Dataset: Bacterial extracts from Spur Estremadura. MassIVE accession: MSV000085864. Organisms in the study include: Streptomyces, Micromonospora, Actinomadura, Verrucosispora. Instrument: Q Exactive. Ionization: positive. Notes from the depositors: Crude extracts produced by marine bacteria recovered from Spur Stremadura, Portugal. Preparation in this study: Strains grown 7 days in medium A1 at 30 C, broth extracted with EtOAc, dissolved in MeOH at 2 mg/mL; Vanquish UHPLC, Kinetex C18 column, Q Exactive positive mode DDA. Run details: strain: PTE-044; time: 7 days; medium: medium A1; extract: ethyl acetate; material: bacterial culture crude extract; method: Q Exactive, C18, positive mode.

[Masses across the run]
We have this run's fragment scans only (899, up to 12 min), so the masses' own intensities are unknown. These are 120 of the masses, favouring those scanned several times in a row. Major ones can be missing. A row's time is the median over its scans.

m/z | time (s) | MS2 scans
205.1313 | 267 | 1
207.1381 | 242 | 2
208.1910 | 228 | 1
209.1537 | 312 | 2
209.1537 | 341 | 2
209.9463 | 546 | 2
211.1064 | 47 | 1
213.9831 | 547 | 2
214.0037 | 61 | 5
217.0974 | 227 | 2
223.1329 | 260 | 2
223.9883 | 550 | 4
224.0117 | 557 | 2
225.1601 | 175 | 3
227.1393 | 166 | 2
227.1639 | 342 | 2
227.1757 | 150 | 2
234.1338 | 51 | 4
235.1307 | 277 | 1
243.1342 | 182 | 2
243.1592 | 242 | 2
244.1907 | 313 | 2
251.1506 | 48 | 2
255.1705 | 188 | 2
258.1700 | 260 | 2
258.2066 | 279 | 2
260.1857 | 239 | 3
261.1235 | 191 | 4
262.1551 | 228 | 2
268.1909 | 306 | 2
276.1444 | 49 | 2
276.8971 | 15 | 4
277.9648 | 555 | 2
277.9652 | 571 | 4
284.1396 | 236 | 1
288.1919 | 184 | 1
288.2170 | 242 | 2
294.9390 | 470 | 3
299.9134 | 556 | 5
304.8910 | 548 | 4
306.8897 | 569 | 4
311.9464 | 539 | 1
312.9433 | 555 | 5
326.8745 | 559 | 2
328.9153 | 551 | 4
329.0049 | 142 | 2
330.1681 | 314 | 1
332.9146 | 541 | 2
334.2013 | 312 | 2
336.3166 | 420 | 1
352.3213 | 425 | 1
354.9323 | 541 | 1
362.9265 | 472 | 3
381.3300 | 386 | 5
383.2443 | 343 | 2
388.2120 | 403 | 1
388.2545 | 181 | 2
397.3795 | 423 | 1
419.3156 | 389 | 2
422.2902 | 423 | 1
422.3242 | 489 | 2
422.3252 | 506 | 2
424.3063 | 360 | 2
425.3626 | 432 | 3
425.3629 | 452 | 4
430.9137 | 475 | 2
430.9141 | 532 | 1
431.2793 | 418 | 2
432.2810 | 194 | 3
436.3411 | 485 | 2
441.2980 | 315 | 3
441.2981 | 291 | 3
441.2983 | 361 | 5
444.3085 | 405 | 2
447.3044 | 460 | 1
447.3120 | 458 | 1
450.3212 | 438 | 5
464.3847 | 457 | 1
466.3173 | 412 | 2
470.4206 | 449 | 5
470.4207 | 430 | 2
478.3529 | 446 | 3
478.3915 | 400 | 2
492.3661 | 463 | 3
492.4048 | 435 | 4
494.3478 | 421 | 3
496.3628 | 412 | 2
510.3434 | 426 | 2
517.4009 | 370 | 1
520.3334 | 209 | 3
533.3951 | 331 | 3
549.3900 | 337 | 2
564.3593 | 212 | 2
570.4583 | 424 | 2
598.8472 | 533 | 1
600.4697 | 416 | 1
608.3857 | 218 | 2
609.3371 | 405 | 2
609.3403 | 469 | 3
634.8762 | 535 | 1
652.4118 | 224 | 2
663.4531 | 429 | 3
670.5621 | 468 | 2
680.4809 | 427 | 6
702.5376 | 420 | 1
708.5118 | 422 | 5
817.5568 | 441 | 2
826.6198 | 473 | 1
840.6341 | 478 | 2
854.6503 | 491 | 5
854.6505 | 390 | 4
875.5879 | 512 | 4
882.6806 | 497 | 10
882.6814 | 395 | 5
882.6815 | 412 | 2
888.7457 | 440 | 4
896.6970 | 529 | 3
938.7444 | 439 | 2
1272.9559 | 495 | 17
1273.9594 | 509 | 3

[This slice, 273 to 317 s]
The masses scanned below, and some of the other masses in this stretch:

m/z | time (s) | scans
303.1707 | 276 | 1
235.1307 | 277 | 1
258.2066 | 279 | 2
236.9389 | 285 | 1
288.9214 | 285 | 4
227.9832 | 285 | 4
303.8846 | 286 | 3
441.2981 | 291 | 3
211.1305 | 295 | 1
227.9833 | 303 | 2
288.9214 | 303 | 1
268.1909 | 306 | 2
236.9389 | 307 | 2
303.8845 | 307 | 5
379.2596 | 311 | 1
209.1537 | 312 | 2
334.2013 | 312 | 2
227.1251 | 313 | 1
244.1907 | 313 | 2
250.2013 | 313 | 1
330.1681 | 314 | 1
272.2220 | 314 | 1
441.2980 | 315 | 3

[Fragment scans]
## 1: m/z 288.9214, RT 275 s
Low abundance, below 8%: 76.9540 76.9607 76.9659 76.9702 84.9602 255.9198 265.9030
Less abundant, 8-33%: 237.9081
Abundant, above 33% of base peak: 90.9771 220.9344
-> Reads as inorganic or metal-containing ion. Confidence 0.80.

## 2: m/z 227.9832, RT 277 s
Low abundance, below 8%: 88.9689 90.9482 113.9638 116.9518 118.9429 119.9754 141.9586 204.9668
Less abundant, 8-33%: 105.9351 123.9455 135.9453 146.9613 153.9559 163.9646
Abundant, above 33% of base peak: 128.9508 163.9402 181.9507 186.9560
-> Reads as inorganic or metal-containing ion. Confidence 0.80.

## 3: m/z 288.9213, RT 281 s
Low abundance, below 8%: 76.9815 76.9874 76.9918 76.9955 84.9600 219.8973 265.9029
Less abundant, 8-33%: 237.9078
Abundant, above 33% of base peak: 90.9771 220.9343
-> Reads as inorganic or metal-containing ion. Confidence 0.80.

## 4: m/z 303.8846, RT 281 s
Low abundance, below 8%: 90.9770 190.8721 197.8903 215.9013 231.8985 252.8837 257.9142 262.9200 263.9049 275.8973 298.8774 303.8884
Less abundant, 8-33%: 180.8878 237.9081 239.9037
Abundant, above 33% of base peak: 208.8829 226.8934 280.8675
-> Reads as inorganic or metal-containing ion. Confidence 0.80.

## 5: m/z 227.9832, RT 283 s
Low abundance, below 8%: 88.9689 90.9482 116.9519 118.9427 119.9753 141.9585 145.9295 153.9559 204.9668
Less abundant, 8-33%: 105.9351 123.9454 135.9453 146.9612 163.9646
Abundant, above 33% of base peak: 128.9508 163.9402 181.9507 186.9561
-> Reads as inorganic or metal-containing ion. Confidence 0.80.

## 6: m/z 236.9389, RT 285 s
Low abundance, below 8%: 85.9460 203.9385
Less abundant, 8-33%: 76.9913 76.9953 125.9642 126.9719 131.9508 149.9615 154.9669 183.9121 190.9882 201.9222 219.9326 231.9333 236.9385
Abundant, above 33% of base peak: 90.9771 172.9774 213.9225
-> Reads as inorganic or metal-containing ion. Confidence 0.80.

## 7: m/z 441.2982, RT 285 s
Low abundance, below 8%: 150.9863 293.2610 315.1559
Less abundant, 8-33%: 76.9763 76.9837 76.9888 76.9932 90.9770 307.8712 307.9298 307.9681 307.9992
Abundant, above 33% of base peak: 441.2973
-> Best ion formula, uncertain: C26H42NaO4+. A better scan would help confirm this.

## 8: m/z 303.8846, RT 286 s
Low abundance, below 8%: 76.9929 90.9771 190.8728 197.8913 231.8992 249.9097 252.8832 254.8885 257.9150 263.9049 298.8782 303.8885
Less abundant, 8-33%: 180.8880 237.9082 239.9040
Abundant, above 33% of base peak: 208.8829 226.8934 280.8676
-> Reads as inorganic or metal-containing ion. Confidence 0.80.

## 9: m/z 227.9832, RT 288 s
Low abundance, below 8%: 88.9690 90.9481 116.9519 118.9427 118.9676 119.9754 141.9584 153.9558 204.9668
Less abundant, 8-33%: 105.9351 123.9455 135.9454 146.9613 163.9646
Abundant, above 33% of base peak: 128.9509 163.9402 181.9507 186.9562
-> Reads as inorganic or metal-containing ion. Confidence 0.80.

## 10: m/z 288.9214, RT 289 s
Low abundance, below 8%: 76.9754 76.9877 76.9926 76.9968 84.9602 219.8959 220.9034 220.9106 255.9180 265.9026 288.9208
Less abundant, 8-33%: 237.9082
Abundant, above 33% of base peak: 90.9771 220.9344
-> Reads as inorganic or metal-containing ion. Confidence 0.80.

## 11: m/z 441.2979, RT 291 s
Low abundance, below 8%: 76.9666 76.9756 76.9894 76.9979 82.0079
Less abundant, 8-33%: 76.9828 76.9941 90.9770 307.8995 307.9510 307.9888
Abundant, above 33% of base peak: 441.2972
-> Best ion formula, uncertain: C26H42NaO4+. A better scan would help confirm this.

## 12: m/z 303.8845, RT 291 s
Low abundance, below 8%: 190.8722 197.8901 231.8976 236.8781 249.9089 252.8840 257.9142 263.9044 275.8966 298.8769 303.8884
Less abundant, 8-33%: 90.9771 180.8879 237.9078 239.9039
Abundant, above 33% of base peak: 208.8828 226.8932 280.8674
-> Reads as inorganic or metal-containing ion. Confidence 0.80.

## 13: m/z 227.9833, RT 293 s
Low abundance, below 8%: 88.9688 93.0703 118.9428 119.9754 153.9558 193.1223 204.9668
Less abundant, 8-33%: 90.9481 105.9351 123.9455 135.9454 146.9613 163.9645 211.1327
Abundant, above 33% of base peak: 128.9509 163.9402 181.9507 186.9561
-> Reads as inorganic or metal-containing ion. Confidence 0.80.

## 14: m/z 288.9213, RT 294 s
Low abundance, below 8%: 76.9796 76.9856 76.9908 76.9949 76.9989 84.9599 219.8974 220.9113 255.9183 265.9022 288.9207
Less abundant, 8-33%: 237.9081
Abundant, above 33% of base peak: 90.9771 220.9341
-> Reads as inorganic or metal-containing ion. Confidence 0.80.

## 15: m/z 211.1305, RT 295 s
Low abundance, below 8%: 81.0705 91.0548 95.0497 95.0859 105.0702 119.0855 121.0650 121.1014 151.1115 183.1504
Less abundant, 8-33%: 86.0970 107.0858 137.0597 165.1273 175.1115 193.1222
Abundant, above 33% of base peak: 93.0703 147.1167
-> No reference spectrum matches. No formula scored well. Low-mass fragments fit 86.0970 C5H12N+.

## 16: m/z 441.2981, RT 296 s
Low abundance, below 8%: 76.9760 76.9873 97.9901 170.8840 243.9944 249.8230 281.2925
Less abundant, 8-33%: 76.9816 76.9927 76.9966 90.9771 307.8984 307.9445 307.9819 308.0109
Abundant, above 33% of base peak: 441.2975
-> Best ion formula, uncertain: C26H42NaO4+. A better scan would help confirm this.

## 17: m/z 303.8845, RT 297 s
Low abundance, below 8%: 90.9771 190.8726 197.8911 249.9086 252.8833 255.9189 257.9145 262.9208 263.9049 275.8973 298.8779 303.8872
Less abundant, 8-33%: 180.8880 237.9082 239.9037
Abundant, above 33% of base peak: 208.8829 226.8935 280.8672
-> Reads as inorganic or metal-containing ion. Confidence 0.80.

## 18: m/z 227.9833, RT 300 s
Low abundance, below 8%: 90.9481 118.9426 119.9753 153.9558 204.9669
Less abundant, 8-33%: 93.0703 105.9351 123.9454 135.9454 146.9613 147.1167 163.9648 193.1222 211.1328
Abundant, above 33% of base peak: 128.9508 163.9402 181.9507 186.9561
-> Reads as inorganic or metal-containing ion. Confidence 0.80.

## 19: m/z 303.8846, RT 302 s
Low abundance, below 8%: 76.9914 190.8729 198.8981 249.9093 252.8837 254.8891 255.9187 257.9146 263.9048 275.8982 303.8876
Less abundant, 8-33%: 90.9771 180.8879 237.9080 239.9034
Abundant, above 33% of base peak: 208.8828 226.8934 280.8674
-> Reads as inorganic or metal-containing ion. Confidence 0.80.

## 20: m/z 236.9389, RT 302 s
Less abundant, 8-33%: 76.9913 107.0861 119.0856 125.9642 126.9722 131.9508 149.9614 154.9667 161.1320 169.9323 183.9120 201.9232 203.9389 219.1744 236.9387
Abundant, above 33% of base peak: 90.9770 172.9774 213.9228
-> Reads as inorganic or metal-containing ion. Confidence 0.80.

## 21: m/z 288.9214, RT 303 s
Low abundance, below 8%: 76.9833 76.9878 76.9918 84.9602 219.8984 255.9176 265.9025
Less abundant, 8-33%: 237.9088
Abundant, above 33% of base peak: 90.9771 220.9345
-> Reads as inorganic or metal-containing ion. Confidence 0.80.

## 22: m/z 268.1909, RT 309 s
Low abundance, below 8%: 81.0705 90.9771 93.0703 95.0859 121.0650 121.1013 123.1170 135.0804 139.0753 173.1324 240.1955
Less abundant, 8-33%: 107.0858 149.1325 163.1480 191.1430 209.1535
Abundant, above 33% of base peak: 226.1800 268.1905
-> Composition C15H26NO3+; not identified further. Confidence 0.95.
Peaks:
81.0705 = C6H9+
93.0703 = C7H9+
95.0859 = C7H11+
107.0858 = C8H11+
121.0650 = C8H9O+
121.1013 = C9H13+
123.1170 = C9H15+
135.0804 = C9H11O+
139.0753 = C8H11O2+
149.1325 = C11H17+
163.1480 = C12H19+
173.1324 = C13H17+
191.1430 = C13H19O+ (C2H7NO2 lost)
209.1535 = C13H21O2+ (C2H5NO lost)
226.1800 = C13H24NO2+ (C2H2O lost)
240.1955 = C14H26NO2+ (CO lost)
268.1905 = C15H26NO3+ (precursor)

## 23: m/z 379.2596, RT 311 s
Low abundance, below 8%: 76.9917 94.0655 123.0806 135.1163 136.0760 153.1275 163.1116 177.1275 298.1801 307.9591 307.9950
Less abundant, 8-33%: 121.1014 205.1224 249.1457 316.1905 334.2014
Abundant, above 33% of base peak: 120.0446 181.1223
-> Likely formula C21H34N2O4 ([M+H]+, ion C21H35N2O4+). Confidence 0.72.
Peaks:
94.0655 = C6H8N+
120.0446 = C7H6NO+
121.1014 = C9H13+
163.1116 = C11H15O+
181.1223 = C11H17O2+
205.1224 = C13H17O2+
298.1801 = C19H24NO2+
316.1905 = C19H26NO3+
334.2014 = C19H28NO4+ (C2H7N lost)

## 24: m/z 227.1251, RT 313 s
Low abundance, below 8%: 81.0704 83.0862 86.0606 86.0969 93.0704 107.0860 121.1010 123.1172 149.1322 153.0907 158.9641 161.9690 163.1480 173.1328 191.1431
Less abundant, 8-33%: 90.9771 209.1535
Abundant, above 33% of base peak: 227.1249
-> Best ion formula, uncertain: C10H20NaO4+. The call may need more than this one scan.

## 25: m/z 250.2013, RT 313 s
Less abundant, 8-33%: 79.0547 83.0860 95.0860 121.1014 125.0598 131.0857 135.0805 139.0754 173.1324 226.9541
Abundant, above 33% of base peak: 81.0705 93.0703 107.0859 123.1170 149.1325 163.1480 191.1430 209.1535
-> Best ion formula, uncertain: C12H28NO4+. A better scan would help confirm this. Confidence 0.68.
Peaks:
79.0547 = C6H7+
81.0705 = C6H9+
83.0860 = C6H11+
93.0703 = C7H9+
95.0860 = C7H11+
107.0859 = C8H11+
121.1014 = C9H13+
123.1170 = C9H15+
125.0598 = C7H9O2+
131.0857 = C10H11+
135.0805 = C9H11O+
149.1325 = C11H17+

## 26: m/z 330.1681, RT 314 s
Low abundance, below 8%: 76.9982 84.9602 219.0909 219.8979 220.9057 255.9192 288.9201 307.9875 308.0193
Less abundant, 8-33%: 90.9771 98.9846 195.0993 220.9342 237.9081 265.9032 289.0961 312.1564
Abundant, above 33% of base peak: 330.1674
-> Best ion formula, uncertain: C17H25NNaO4+.

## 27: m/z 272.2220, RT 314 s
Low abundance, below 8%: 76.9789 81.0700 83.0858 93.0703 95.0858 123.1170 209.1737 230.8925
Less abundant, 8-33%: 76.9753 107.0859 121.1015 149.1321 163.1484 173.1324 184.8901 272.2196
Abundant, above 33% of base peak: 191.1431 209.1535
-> Likely formula C15H26O3 ([M+NH4]+, ion C15H30NO3+). Confidence 0.95.
Peaks:
81.0700 = C6H9+
83.0858 = C6H11+
93.0703 = C7H9+
95.0858 = C7H11+
107.0859 = C8H11+
121.1015 = C9H13+
123.1170 = C9H15+
149.1321 = C11H17+
163.1484 = C12H19+
173.1324 = C13H17+
191.1431 = C13H19O+
209.1535 = C13H21O2+
272.2196 = C15H30NO3+ (precursor)

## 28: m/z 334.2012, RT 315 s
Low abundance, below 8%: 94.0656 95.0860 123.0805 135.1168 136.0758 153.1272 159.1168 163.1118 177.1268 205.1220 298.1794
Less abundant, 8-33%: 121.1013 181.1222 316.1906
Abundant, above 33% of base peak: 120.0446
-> Likely formula C19H27NO4 ([M+H]+, ion C19H28NO4+). Confidence 0.96.
Peaks:
120.0446 = C7H6NO+
121.1013 = C9H13+
136.0758 = C8H10NO+
163.1118 = C11H15O+
181.1222 = C11H17O2+
205.1220 = C13H17O2+
298.1794 = C19H24NO2+ (2 H2O lost)
316.1906 = C19H26NO3+ (H2O lost)

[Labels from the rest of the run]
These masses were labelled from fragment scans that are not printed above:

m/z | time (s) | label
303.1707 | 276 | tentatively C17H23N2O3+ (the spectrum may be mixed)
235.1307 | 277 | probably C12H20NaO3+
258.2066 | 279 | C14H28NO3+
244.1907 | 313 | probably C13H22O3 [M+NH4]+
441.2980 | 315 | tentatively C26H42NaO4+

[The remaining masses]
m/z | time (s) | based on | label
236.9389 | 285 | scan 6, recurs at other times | probably an inorganic or metal-containing ion (perhaps background, or a peak's tail)
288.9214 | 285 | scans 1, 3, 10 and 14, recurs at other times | probably an inorganic or metal-containing ion (perhaps background, or a peak's tail)
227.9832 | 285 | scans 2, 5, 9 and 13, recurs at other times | probably an inorganic or metal-containing ion (perhaps background, or a peak's tail)
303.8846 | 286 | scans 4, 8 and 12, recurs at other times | probably an inorganic or metal-containing ion (perhaps background, or a peak's tail)
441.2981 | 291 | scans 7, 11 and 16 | tentatively C26H42NaO4+
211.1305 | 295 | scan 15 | unassigned
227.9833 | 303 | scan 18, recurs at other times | probably an inorganic or metal-containing ion (perhaps background, or a peak's tail)
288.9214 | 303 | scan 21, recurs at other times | probably an inorganic or metal-containing ion (perhaps background, or a peak's tail)
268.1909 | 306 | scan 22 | C15H26NO3+
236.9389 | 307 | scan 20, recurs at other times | probably an inorganic or metal-containing ion (perhaps background, or a peak's tail)
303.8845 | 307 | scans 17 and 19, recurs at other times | probably an inorganic or metal-containing ion (perhaps background, or a peak's tail)
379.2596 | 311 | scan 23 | probably C21H34N2O4 [M+H]+
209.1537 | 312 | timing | probably [M+H-H2O]+ of the molecule that gives 244.1907 (C13H22O3)
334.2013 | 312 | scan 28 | probably C19H27NO4 [M+H]+
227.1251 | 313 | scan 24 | tentatively C10H20NaO4+
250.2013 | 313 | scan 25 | tentatively C12H28NO4+
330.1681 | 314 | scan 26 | tentatively C17H25NNaO4+
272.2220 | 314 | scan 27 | probably C15H26O3 [M+NH4]+

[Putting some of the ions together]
- At 313 s, 2 masses probably come from one molecule, C13H22O3: 244.1907 [M+NH4]+ and 209.1537 [M+H-H2O]+.